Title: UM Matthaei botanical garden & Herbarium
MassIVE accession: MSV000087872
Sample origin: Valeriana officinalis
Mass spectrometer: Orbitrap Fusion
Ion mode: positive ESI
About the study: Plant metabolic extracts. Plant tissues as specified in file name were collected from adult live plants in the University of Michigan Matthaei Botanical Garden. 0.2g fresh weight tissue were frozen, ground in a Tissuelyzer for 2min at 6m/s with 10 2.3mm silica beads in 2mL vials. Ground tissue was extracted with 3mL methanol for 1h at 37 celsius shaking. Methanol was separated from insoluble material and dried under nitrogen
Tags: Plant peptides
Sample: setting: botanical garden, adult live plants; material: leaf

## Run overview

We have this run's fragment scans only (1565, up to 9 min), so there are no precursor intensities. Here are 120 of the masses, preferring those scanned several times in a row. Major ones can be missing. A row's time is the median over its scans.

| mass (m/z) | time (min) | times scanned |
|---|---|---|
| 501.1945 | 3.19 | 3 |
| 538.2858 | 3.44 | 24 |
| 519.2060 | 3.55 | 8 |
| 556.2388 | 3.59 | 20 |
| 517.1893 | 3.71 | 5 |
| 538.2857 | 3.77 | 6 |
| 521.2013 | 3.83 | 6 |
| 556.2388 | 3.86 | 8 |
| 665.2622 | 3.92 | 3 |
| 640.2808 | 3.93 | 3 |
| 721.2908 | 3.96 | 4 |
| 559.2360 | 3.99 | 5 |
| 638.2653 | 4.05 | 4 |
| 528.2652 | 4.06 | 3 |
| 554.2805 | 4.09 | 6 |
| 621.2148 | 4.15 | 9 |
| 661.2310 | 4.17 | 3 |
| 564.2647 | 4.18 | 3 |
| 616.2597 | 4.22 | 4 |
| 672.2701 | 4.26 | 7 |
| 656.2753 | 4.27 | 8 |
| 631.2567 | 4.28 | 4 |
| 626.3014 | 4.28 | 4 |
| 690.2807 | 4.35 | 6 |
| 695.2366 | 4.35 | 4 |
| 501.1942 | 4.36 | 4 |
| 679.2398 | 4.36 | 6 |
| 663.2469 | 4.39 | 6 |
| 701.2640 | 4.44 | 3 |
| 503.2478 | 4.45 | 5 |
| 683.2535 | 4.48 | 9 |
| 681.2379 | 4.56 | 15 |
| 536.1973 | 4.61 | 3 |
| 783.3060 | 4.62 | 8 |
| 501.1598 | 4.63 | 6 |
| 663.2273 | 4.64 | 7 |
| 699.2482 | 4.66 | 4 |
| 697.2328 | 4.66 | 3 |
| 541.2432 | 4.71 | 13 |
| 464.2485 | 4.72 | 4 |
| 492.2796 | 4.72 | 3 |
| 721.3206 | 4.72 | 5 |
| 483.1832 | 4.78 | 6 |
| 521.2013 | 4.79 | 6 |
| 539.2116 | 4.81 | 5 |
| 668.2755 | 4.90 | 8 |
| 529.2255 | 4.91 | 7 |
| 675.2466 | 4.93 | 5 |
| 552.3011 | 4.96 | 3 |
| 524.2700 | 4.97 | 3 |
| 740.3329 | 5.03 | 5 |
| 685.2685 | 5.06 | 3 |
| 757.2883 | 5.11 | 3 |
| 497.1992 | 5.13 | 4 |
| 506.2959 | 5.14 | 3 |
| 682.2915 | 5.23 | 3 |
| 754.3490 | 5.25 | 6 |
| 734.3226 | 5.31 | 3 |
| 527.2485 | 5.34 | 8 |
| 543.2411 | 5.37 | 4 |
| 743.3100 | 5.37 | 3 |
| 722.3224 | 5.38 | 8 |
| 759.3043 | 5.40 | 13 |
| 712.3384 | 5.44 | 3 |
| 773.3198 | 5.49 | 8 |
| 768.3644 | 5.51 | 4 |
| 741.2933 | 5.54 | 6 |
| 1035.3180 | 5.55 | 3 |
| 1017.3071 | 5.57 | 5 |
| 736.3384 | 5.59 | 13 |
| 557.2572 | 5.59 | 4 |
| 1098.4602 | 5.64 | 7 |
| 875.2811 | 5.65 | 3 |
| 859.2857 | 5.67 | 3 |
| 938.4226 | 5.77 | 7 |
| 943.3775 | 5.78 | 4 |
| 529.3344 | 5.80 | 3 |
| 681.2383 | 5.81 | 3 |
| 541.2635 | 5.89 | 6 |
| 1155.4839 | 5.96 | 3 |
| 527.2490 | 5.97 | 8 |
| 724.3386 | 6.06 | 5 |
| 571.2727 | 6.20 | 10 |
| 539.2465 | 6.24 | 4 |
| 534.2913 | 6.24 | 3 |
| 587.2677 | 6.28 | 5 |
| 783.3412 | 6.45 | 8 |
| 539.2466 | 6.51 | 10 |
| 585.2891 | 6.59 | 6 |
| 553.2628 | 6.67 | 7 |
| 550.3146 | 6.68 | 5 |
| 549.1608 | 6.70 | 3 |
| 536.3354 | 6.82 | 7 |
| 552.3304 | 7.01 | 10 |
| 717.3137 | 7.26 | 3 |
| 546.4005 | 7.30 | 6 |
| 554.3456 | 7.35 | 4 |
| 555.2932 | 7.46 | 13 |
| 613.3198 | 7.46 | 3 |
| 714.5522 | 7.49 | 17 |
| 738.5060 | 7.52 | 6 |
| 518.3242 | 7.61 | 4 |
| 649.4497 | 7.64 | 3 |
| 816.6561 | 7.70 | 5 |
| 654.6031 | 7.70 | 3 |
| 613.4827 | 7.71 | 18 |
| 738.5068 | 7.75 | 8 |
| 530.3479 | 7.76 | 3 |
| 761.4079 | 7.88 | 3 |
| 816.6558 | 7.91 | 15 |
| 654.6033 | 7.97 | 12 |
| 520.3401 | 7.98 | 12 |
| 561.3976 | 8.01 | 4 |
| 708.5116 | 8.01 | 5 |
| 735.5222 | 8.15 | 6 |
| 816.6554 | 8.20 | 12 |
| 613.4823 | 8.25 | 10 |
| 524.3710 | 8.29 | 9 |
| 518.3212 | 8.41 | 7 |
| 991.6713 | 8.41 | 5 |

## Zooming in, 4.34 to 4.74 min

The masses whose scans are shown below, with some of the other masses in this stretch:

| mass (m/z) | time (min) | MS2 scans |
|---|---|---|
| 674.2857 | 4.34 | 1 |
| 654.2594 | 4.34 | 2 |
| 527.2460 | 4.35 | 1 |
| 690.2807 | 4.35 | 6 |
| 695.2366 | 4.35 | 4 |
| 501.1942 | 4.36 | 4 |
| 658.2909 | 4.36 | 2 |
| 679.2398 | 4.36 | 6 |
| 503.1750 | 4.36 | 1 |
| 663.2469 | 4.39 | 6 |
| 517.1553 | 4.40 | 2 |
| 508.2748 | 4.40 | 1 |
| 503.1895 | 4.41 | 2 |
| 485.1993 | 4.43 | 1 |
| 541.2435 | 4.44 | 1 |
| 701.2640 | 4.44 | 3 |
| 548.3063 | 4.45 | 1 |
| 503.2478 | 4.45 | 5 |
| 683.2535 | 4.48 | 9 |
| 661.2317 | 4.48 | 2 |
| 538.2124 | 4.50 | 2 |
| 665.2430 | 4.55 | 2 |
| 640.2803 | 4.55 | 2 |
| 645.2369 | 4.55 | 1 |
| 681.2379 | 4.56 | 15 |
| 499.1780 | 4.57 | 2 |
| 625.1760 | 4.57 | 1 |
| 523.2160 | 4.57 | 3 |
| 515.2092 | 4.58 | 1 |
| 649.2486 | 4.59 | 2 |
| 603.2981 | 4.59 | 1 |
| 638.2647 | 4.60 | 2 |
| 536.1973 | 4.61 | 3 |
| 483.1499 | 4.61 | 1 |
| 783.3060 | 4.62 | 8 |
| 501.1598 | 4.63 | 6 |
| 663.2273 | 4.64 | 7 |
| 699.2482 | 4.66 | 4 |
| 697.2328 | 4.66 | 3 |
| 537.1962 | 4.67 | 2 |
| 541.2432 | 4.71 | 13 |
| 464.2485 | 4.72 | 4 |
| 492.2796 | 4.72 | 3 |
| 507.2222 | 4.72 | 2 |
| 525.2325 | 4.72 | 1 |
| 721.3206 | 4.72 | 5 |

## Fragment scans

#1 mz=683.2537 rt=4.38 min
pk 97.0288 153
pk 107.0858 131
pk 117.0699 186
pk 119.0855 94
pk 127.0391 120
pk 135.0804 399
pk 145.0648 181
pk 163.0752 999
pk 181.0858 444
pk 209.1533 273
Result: Ion formula C32H43O16+; adduct and structure open. Estimated probability 0.93.
Peak formulas, by exact mass: 181.0858 C10H13O3+ | 163.0752 C10H11O2+ | 145.0648 C10H9O+ | 135.0804 C9H11O+ | 127.0391 C6H7O3+ | 119.0855 C9H11+ | 117.0699 C9H9+ | 107.0858 C8H11+ | 97.0288 C5H5O2+

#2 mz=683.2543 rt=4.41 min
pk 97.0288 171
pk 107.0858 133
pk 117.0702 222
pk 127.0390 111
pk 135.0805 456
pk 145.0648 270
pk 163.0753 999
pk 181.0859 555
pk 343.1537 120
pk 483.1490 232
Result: Ion formula C32H43O16+; adduct and structure open. Estimated probability 0.93.
Peak formulas, by exact mass: 181.0859 C10H13O3+ | 163.0753 C10H11O2+ | 145.0648 C10H9O+ | 135.0805 C9H11O+ | 127.0390 C6H7O3+ | 117.0702 C9H9+ | 107.0858 C8H11+ | 97.0288 C5H5O2+

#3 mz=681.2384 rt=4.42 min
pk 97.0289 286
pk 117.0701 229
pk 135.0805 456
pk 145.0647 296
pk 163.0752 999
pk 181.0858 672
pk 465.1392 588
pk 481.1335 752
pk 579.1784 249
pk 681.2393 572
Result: Ion formula C32H41O16+; adduct and structure open. Estimated probability 0.93.
Peak formulas, by exact mass: 681.2393 precursor | 465.1392 C22H25O11+ | 181.0858 C10H13O3+ | 163.0752 C10H11O2+ | 145.0647 C10H9O+ | 135.0805 C9H11O+ | 117.0701 C9H9+ | 97.0289 C5H5O2+

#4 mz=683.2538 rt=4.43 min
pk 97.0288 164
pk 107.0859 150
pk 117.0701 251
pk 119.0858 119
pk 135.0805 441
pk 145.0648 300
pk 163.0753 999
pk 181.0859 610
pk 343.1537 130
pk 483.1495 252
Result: Ion formula C32H43O16+; adduct and structure open. Estimated probability 0.93.
Peak formulas, by exact mass: 483.1495 C22H27O12+ | 181.0859 C10H13O3+ | 163.0753 C10H11O2+ | 145.0648 C10H9O+ | 135.0805 C9H11O+ | 119.0858 C9H11+ | 117.0701 C9H9+ | 107.0859 C8H11+ | 97.0288 C5H5O2+

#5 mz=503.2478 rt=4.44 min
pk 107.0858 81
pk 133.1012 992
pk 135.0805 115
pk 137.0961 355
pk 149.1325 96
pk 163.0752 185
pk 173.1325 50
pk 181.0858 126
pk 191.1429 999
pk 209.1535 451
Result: Ion formula C24H39O11+; adduct and structure open. Estimated probability 1.00. Class: Fatty Acyls.
Peak formulas, by exact mass: 209.1535 C13H21O2+ | 191.1429 C13H19O+ | 181.0858 C10H13O3+ | 173.1325 C13H17+ | 163.0752 C10H11O2+ | 149.1325 C11H17+ | 137.0961 C9H13O+ | 135.0805 C9H11O+ | 133.1012 C10H13+ | 107.0858 C8H11+

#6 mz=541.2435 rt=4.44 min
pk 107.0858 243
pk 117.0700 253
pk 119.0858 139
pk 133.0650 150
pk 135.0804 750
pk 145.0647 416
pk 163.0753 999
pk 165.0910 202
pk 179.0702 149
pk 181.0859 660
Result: Best ion formula, uncertain: C30H37O9+. Estimated probability 0.77.
Peak formulas, by exact mass: 181.0859 C10H13O3+ | 179.0702 C10H11O3+ | 165.0910 C10H13O2+ | 163.0753 C10H11O2+ | 145.0647 C10H9O+ | 135.0804 C9H11O+ | 133.0650 C9H9O+ | 119.0858 C9H11+ | 117.0700 C9H9+ | 107.0858 C8H11+

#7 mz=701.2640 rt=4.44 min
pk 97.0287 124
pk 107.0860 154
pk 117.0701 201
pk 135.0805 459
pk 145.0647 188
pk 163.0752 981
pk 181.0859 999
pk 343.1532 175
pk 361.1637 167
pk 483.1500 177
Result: Ion C32H45O17+, likely [M+H]+ of C32H44O17; structure open. Estimated probability 0.71.
Peak formulas, by exact mass: 483.1500 C22H27O12+ | 181.0859 C10H13O3+ | 163.0752 C10H11O2+ | 145.0647 C10H9O+ | 135.0805 C9H11O+ | 117.0701 C9H9+ | 107.0860 C8H11+ | 97.0287 C5H5O2+

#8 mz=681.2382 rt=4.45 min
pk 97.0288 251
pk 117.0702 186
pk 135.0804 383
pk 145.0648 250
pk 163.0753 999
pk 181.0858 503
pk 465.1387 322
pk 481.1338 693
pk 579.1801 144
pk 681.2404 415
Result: Ion formula C32H41O16+; adduct and structure open. Estimated probability 0.93.
Peak formulas, by exact mass: 681.2404 precursor | 181.0858 C10H13O3+ | 163.0753 C10H11O2+ | 145.0648 C10H9O+ | 135.0804 C9H11O+ | 117.0702 C9H9+ | 97.0288 C5H5O2+

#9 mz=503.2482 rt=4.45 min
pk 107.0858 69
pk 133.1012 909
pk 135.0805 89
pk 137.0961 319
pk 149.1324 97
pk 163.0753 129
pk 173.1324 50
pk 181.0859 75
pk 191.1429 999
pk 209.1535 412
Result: Ion formula C24H39O11+; adduct and structure open. Estimated probability 1.00.
Peak formulas, by exact mass: 209.1535 C13H21O2+ | 191.1429 C13H19O+ | 181.0859 C10H13O3+ | 173.1324 C13H17+ | 163.0753 C10H11O2+ | 149.1324 C11H17+ | 137.0961 C9H13O+ | 135.0805 C9H11O+ | 133.1012 C10H13+ | 107.0858 C8H11+

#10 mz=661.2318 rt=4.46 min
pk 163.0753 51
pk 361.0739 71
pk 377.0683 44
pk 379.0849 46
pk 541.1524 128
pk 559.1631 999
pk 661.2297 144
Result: Ion C27H42NaO17+, likely [M+Na]+ of C27H42O17; structure open. Estimated probability 0.99.
Peak formulas, by exact mass: 661.2297 precursor | 559.1631 C22H32NaO15+ (C5H10O2 lost) | 379.0849 C12H20NaO12+ | 163.0753 C10H11O2+

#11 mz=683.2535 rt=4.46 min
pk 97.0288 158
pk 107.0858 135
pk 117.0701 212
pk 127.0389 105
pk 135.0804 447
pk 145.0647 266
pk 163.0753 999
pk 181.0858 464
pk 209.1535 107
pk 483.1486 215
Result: Elutes with scan 7, and together they fit one molecule, C32H44O17, as [M+H]+ there and [M+H-H2O]+ here. The ion is then C32H43O16+.
Peak formulas, by exact mass: 209.1535 C13H21O2+ | 181.0858 C10H13O3+ | 163.0753 C10H11O2+ | 145.0647 C10H9O+ | 135.0804 C9H11O+ | 127.0389 C6H7O3+ | 117.0701 C9H9+ | 107.0858 C8H11+ | 97.0288 C5H5O2+

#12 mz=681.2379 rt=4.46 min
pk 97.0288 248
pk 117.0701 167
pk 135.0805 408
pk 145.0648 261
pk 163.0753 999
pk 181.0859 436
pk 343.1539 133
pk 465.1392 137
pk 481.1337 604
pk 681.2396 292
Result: Ion formula C32H41O16+; adduct and structure open. Estimated probability 0.93.
Peak formulas, by exact mass: 681.2396 precursor | 465.1392 C22H25O11+ | 343.1539 C20H23O5+ | 181.0859 C10H13O3+ | 163.0753 C10H11O2+ | 145.0648 C10H9O+ | 135.0805 C9H11O+ | 117.0701 C9H9+ | 97.0288 C5H5O2+

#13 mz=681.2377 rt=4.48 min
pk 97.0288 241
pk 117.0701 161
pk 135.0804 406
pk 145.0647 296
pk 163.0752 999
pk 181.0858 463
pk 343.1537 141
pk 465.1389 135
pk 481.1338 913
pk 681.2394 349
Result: Ion formula C32H41O16+; adduct and structure open. Estimated probability 0.93.
Peak formulas, by exact mass: 681.2394 precursor | 181.0858 C10H13O3+ | 163.0752 C10H11O2+ | 145.0647 C10H9O+ | 135.0804 C9H11O+ | 117.0701 C9H9+ | 97.0288 C5H5O2+

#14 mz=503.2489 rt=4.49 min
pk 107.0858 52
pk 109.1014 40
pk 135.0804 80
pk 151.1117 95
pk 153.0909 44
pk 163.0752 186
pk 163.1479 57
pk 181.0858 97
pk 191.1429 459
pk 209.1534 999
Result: Ion C24H39O11+, likely [M+H]+ of C24H38O11; structure open.

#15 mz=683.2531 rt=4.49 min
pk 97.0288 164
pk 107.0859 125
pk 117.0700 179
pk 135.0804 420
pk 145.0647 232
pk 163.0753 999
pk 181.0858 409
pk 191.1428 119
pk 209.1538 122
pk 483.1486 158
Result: Appears at about the same time as scan 7, and the two masses fit one molecule, C32H44O17, as [M+H]+ there and [M+H-H2O]+ here. So this ion is probably C32H43O16+.
Peak formulas, by exact mass: 209.1538 C13H21O2+ | 191.1428 C13H19O+ | 181.0858 C10H13O3+ | 163.0753 C10H11O2+ | 145.0647 C10H9O+ | 135.0804 C9H11O+ | 117.0700 C9H9+ | 107.0859 C8H11+ | 97.0288 C5H5O2+

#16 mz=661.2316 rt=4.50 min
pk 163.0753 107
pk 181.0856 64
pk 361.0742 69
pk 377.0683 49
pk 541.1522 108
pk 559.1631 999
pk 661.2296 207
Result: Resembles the [M+Na]+ spectrum of Kanokoside D (CC(C)CC(=O)OC1OC=C(COC2OC(COC3OC(CO)C(O)C(O)C3O)C(O)C(O)C2O)C2CC(O)C(CO)C12, m/z 647.2522); the precursor differs by +O -H2. Ion C27H42NaO17+, neutral C27H42O17. The link is tentative.
Peak formulas, by exact mass: 661.2296 precursor | 559.1631 C22H32NaO15+ (C5H10O2 lost) | 361.0742 C12H18NaO11+ | 163.0753 C10H11O2+

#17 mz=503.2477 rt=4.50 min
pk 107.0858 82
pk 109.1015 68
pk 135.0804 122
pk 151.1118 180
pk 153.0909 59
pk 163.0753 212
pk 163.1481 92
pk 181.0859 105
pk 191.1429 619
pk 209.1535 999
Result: Ion formula C24H39O11+; adduct and structure open. Estimated probability 0.99.
Peak formulas, by exact mass: 209.1535 C13H21O2+ | 191.1429 C13H19O+ | 181.0859 C10H13O3+ | 163.1481 C12H19+ | 163.0753 C10H11O2+ | 153.0909 C9H13O2+ | 151.1118 C10H15O+ | 135.0804 C9H11O+ | 109.1015 C8H13+ | 107.0858 C8H11+

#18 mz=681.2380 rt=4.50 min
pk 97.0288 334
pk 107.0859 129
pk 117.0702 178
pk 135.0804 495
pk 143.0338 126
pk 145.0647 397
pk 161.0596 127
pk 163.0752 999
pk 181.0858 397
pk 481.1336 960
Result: Ion formula C32H41O16+; adduct and structure open. Estimated probability 0.93.
Peak formulas, by exact mass: 181.0858 C10H13O3+ | 163.0752 C10H11O2+ | 161.0596 C10H9O2+ | 145.0647 C10H9O+ | 143.0338 C6H7O4+ | 135.0804 C9H11O+ | 117.0702 C9H9+ | 107.0859 C8H11+ | 97.0288 C5H5O2+

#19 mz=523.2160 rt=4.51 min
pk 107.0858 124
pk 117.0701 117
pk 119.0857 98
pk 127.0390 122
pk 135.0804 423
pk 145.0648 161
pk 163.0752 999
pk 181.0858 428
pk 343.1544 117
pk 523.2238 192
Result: Ion formula C26H35O11+; adduct and structure open. Estimated probability 0.99.
Peak formulas, by exact mass: 523.2238 precursor | 343.1544 C20H23O5+ (C6H12O6 lost) | 181.0858 C10H13O3+ | 163.0752 C10H11O2+ | 145.0648 C10H9O+ | 135.0804 C9H11O+ | 127.0390 C6H7O3+ | 119.0857 C9H11+ | 117.0701 C9H9+ | 107.0858 C8H11+

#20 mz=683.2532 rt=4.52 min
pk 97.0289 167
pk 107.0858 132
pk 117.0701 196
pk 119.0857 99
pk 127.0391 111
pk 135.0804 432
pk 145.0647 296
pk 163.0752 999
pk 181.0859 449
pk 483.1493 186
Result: Appears at about the same time as scan 7, and together they fit one molecule, C32H44O17, as [M+H]+ there and [M+H-H2O]+ here. The ion is then C32H43O16+.
Peak formulas, by exact mass: 181.0859 C10H13O3+ | 163.0752 C10H11O2+ | 145.0647 C10H9O+ | 135.0804 C9H11O+ | 127.0391 C6H7O3+ | 119.0857 C9H11+ | 117.0701 C9H9+ | 107.0858 C8H11+ | 97.0289 C5H5O2+

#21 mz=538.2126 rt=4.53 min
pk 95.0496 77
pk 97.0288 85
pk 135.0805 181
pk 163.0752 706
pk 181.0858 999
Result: Ion C22H36NO14+, likely [M+NH4]+ of C22H32O14; structure open. Estimated probability 0.97.
Peak formulas, by exact mass: 181.0858 C10H13O3+ | 163.0752 C10H11O2+ | 135.0805 C9H11O+ | 97.0288 C5H5O2+ | 95.0496 C6H7O+

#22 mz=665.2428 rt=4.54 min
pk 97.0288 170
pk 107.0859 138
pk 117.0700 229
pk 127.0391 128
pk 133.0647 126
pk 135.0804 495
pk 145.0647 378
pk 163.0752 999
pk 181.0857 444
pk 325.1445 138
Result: Best ion formula, uncertain: C32H41O15+. Estimated probability 0.77.
Peak formulas, by exact mass: 325.1445 C20H21O4+ | 181.0857 C10H13O3+ | 163.0752 C10H11O2+ | 145.0647 C10H9O+ | 135.0804 C9H11O+ | 133.0647 C9H9O+ | 127.0391 C6H7O3+ | 117.0700 C9H9+ | 107.0859 C8H11+ | 97.0288 C5H5O2+

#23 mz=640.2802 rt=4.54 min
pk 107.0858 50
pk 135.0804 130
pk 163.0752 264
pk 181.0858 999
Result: Ion C27H46NO16+, likely [M+NH4]+ of C27H42O16; structure open. Estimated probability 0.99.
Peak formulas, by exact mass: 181.0858 C10H13O3+ | 163.0752 C10H11O2+ | 135.0804 C9H11O+ | 107.0858 C8H11+

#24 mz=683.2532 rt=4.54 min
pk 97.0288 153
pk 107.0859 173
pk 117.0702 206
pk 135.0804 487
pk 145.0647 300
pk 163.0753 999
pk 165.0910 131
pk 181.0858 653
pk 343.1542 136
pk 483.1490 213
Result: Appears at about the same time as scan 7, and the two masses fit one molecule, C32H44O17, as [M+H]+ there and [M+H-H2O]+ here. So this ion is probably C32H43O16+.
Peak formulas, by exact mass: 343.1542 C20H23O5+ | 181.0858 C10H13O3+ | 165.0910 C10H13O2+ | 163.0753 C10H11O2+ | 145.0647 C10H9O+ | 135.0804 C9H11O+ | 117.0702 C9H9+ | 107.0859 C8H11+ | 97.0288 C5H5O2+

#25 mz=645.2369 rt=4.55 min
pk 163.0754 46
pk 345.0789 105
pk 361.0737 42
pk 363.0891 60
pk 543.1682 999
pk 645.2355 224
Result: Comes out with scan 23, and the two masses fit one molecule, C27H42O16, as [M+NH4]+ there and [M+Na]+ here. That would make the ion C27H42NaO16+.
Structure candidates for C27H42O16 [M+Na]+, most likely first: CC(C)CC(=O)OC1OC=C(COC2OC(COC3OC(CO)C(O)C(O)C3O)C(O)C(O)C2=O)C2CC(O)C(CO)C12 (in silico): 0.12 | CC(C)CC(=O)OC1OC=C(COC2OC(CO)C(O)C(=O)C2OC2OC(CO)C(O)C(O)C2O)C2CC(O)C(CO)C12 (in silico): 0.04 | none of these: 0.84
Peak formulas, by exact mass: 645.2355 precursor | 543.1682 C22H32NaO14+ (C5H10O2 lost) | 163.0754 C10H11O2+

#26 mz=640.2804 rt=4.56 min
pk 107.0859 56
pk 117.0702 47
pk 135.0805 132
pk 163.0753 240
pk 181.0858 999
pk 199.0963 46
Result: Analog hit: Kanokoside D | CC(C)CC(=O)OC1OC=C(COC2OC(COC3OC(CO)C(O)C(O)C3O)C(O)C(O)C2O)C2CC(O)C(CO)C12 | [M+NH4]+ | delta -2.0157 | -H2. Likely C27H42O16, observed as [M+NH4]+. The scaffold is a hypothesis.
Peak formulas, by exact mass: 199.0963 C10H15O4+ | 181.0858 C10H13O3+ | 163.0753 C10H11O2+ | 135.0805 C9H11O+ | 117.0702 C9H9+ | 107.0859 C8H11+

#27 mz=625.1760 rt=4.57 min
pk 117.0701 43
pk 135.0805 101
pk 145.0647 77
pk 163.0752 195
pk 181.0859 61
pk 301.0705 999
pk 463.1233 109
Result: Ion formula C28H33O16+; adduct and structure open.

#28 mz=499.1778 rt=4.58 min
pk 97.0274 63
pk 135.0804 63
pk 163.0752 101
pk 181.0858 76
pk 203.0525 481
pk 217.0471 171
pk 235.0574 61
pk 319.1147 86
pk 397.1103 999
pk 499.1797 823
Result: Ion C21H32NaO12+, likely [M+Na]+ of C21H32O12; structure open.

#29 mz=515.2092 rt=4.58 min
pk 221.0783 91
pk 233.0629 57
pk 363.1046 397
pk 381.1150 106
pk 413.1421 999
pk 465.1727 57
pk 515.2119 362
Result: Ion C22H36NaO12+, likely [M+Na]+ of C22H36O12; structure open. Estimated probability 0.99.
Peak formulas, by exact mass: 515.2119 precursor | 413.1421 C17H26NaO10+ (C5H10O2 lost)

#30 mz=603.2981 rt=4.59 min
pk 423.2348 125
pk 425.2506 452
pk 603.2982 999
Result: Ion C27H48NaO13+, likely [M+Na]+ of C27H48O13; structure open.

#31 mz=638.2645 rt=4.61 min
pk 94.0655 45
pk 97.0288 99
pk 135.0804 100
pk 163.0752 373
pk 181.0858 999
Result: Ion C27H44NO16+, likely [M+NH4]+ of C27H40O16; structure open. Estimated probability 0.96.
Peak formulas, by exact mass: 181.0858 C10H13O3+ | 163.0752 C10H11O2+ | 135.0804 C9H11O+ | 97.0288 C5H5O2+

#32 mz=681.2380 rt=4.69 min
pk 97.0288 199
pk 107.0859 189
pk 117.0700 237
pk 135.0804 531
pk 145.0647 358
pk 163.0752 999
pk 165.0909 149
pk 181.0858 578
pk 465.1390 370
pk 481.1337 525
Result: Ion formula C32H41O16+; adduct and structure open. Estimated probability 0.93.
Peak formulas, by exact mass: 465.1390 C22H25O11+ | 181.0858 C10H13O3+ | 165.0909 C10H13O2+ | 163.0752 C10H11O2+ | 145.0647 C10H9O+ | 135.0804 C9H11O+ | 117.0700 C9H9+ | 107.0859 C8H11+ | 97.0288 C5H5O2+

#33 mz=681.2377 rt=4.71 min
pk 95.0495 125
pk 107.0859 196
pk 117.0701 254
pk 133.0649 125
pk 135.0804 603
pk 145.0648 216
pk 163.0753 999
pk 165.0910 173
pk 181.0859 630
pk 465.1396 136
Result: Ion formula C32H41O16+; adduct and structure open. Estimated probability 0.93.
Peak formulas, by exact mass: 465.1396 C22H25O11+ | 181.0859 C10H13O3+ | 165.0910 C10H13O2+ | 163.0753 C10H11O2+ | 145.0648 C10H9O+ | 135.0804 C9H11O+ | 133.0649 C9H9O+ | 117.0701 C9H9+ | 107.0859 C8H11+ | 95.0495 C6H7O+

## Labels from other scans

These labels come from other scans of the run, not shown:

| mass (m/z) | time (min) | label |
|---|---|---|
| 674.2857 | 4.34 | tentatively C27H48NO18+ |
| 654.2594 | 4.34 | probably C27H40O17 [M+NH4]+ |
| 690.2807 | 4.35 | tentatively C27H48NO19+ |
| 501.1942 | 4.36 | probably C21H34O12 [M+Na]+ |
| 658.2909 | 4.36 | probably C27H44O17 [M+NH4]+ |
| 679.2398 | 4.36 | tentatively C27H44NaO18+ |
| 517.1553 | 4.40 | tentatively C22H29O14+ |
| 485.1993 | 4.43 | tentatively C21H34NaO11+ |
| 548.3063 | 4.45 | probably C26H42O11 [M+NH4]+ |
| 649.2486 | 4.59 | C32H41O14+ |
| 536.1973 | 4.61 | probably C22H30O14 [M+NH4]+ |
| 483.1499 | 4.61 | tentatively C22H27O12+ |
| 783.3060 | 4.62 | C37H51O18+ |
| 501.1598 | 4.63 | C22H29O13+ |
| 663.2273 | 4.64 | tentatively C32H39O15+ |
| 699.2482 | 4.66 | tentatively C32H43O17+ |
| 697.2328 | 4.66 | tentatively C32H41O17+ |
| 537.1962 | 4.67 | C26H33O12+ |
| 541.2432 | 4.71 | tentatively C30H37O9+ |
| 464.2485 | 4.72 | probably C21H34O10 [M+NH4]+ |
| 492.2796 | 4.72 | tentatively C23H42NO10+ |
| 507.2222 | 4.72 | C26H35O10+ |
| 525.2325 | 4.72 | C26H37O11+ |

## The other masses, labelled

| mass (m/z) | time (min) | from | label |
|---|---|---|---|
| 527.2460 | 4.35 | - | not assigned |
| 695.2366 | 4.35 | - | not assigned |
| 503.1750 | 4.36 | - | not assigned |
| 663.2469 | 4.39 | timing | probably [M+Na]+ of the molecule that gives 658.2909 (C27H44O17) |
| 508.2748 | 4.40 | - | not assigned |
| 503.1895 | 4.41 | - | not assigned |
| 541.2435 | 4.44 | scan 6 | tentatively C30H37O9+ |
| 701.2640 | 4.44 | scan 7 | probably C32H44O17 [M+H]+ |
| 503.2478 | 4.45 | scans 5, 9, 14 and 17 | probably C24H38O11 [M+H]+ |
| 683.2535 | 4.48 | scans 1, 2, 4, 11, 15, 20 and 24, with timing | probably [M+H-H2O]+ of the molecule that gives 701.2640 (C32H44O17) |
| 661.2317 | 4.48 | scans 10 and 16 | probably C27H42O17 [M+Na]+ |
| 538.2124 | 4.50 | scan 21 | probably C22H32O14 [M+NH4]+ |
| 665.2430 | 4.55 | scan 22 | tentatively C32H41O15+ |
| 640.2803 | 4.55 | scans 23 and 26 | probably C27H42O16 [M+NH4]+ |
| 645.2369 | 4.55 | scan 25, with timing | probably [M+Na]+ of the molecule that gives 640.2803 (C27H42O16) |
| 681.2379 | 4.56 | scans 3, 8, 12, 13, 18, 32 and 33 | C32H41O16+ |
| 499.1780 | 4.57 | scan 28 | probably C21H32O12 [M+Na]+ |
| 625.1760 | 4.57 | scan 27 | probably C28H33O16+ |
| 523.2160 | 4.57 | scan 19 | C26H35O11+ |
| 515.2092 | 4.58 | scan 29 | probably C22H36O12 [M+Na]+ |
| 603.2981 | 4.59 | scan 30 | probably C27H48O13 [M+Na]+ |
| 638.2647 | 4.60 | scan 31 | probably C27H40O16 [M+NH4]+ |
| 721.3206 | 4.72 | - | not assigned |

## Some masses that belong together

- At 4.36 min, 2 masses probably come from one molecule, C27H44O17: 658.2909 [M+NH4]+ and 663.2469 [M+Na]+.
- At 4.44 min, 2 masses probably come from one molecule, C32H44O17: 701.2640 [M+H]+ and 683.2535 [M+H-H2O]+.
- At 4.55 min, 2 masses probably come from one molecule, C27H42O16: 640.2803 [M+NH4]+ and 645.2369 [M+Na]+.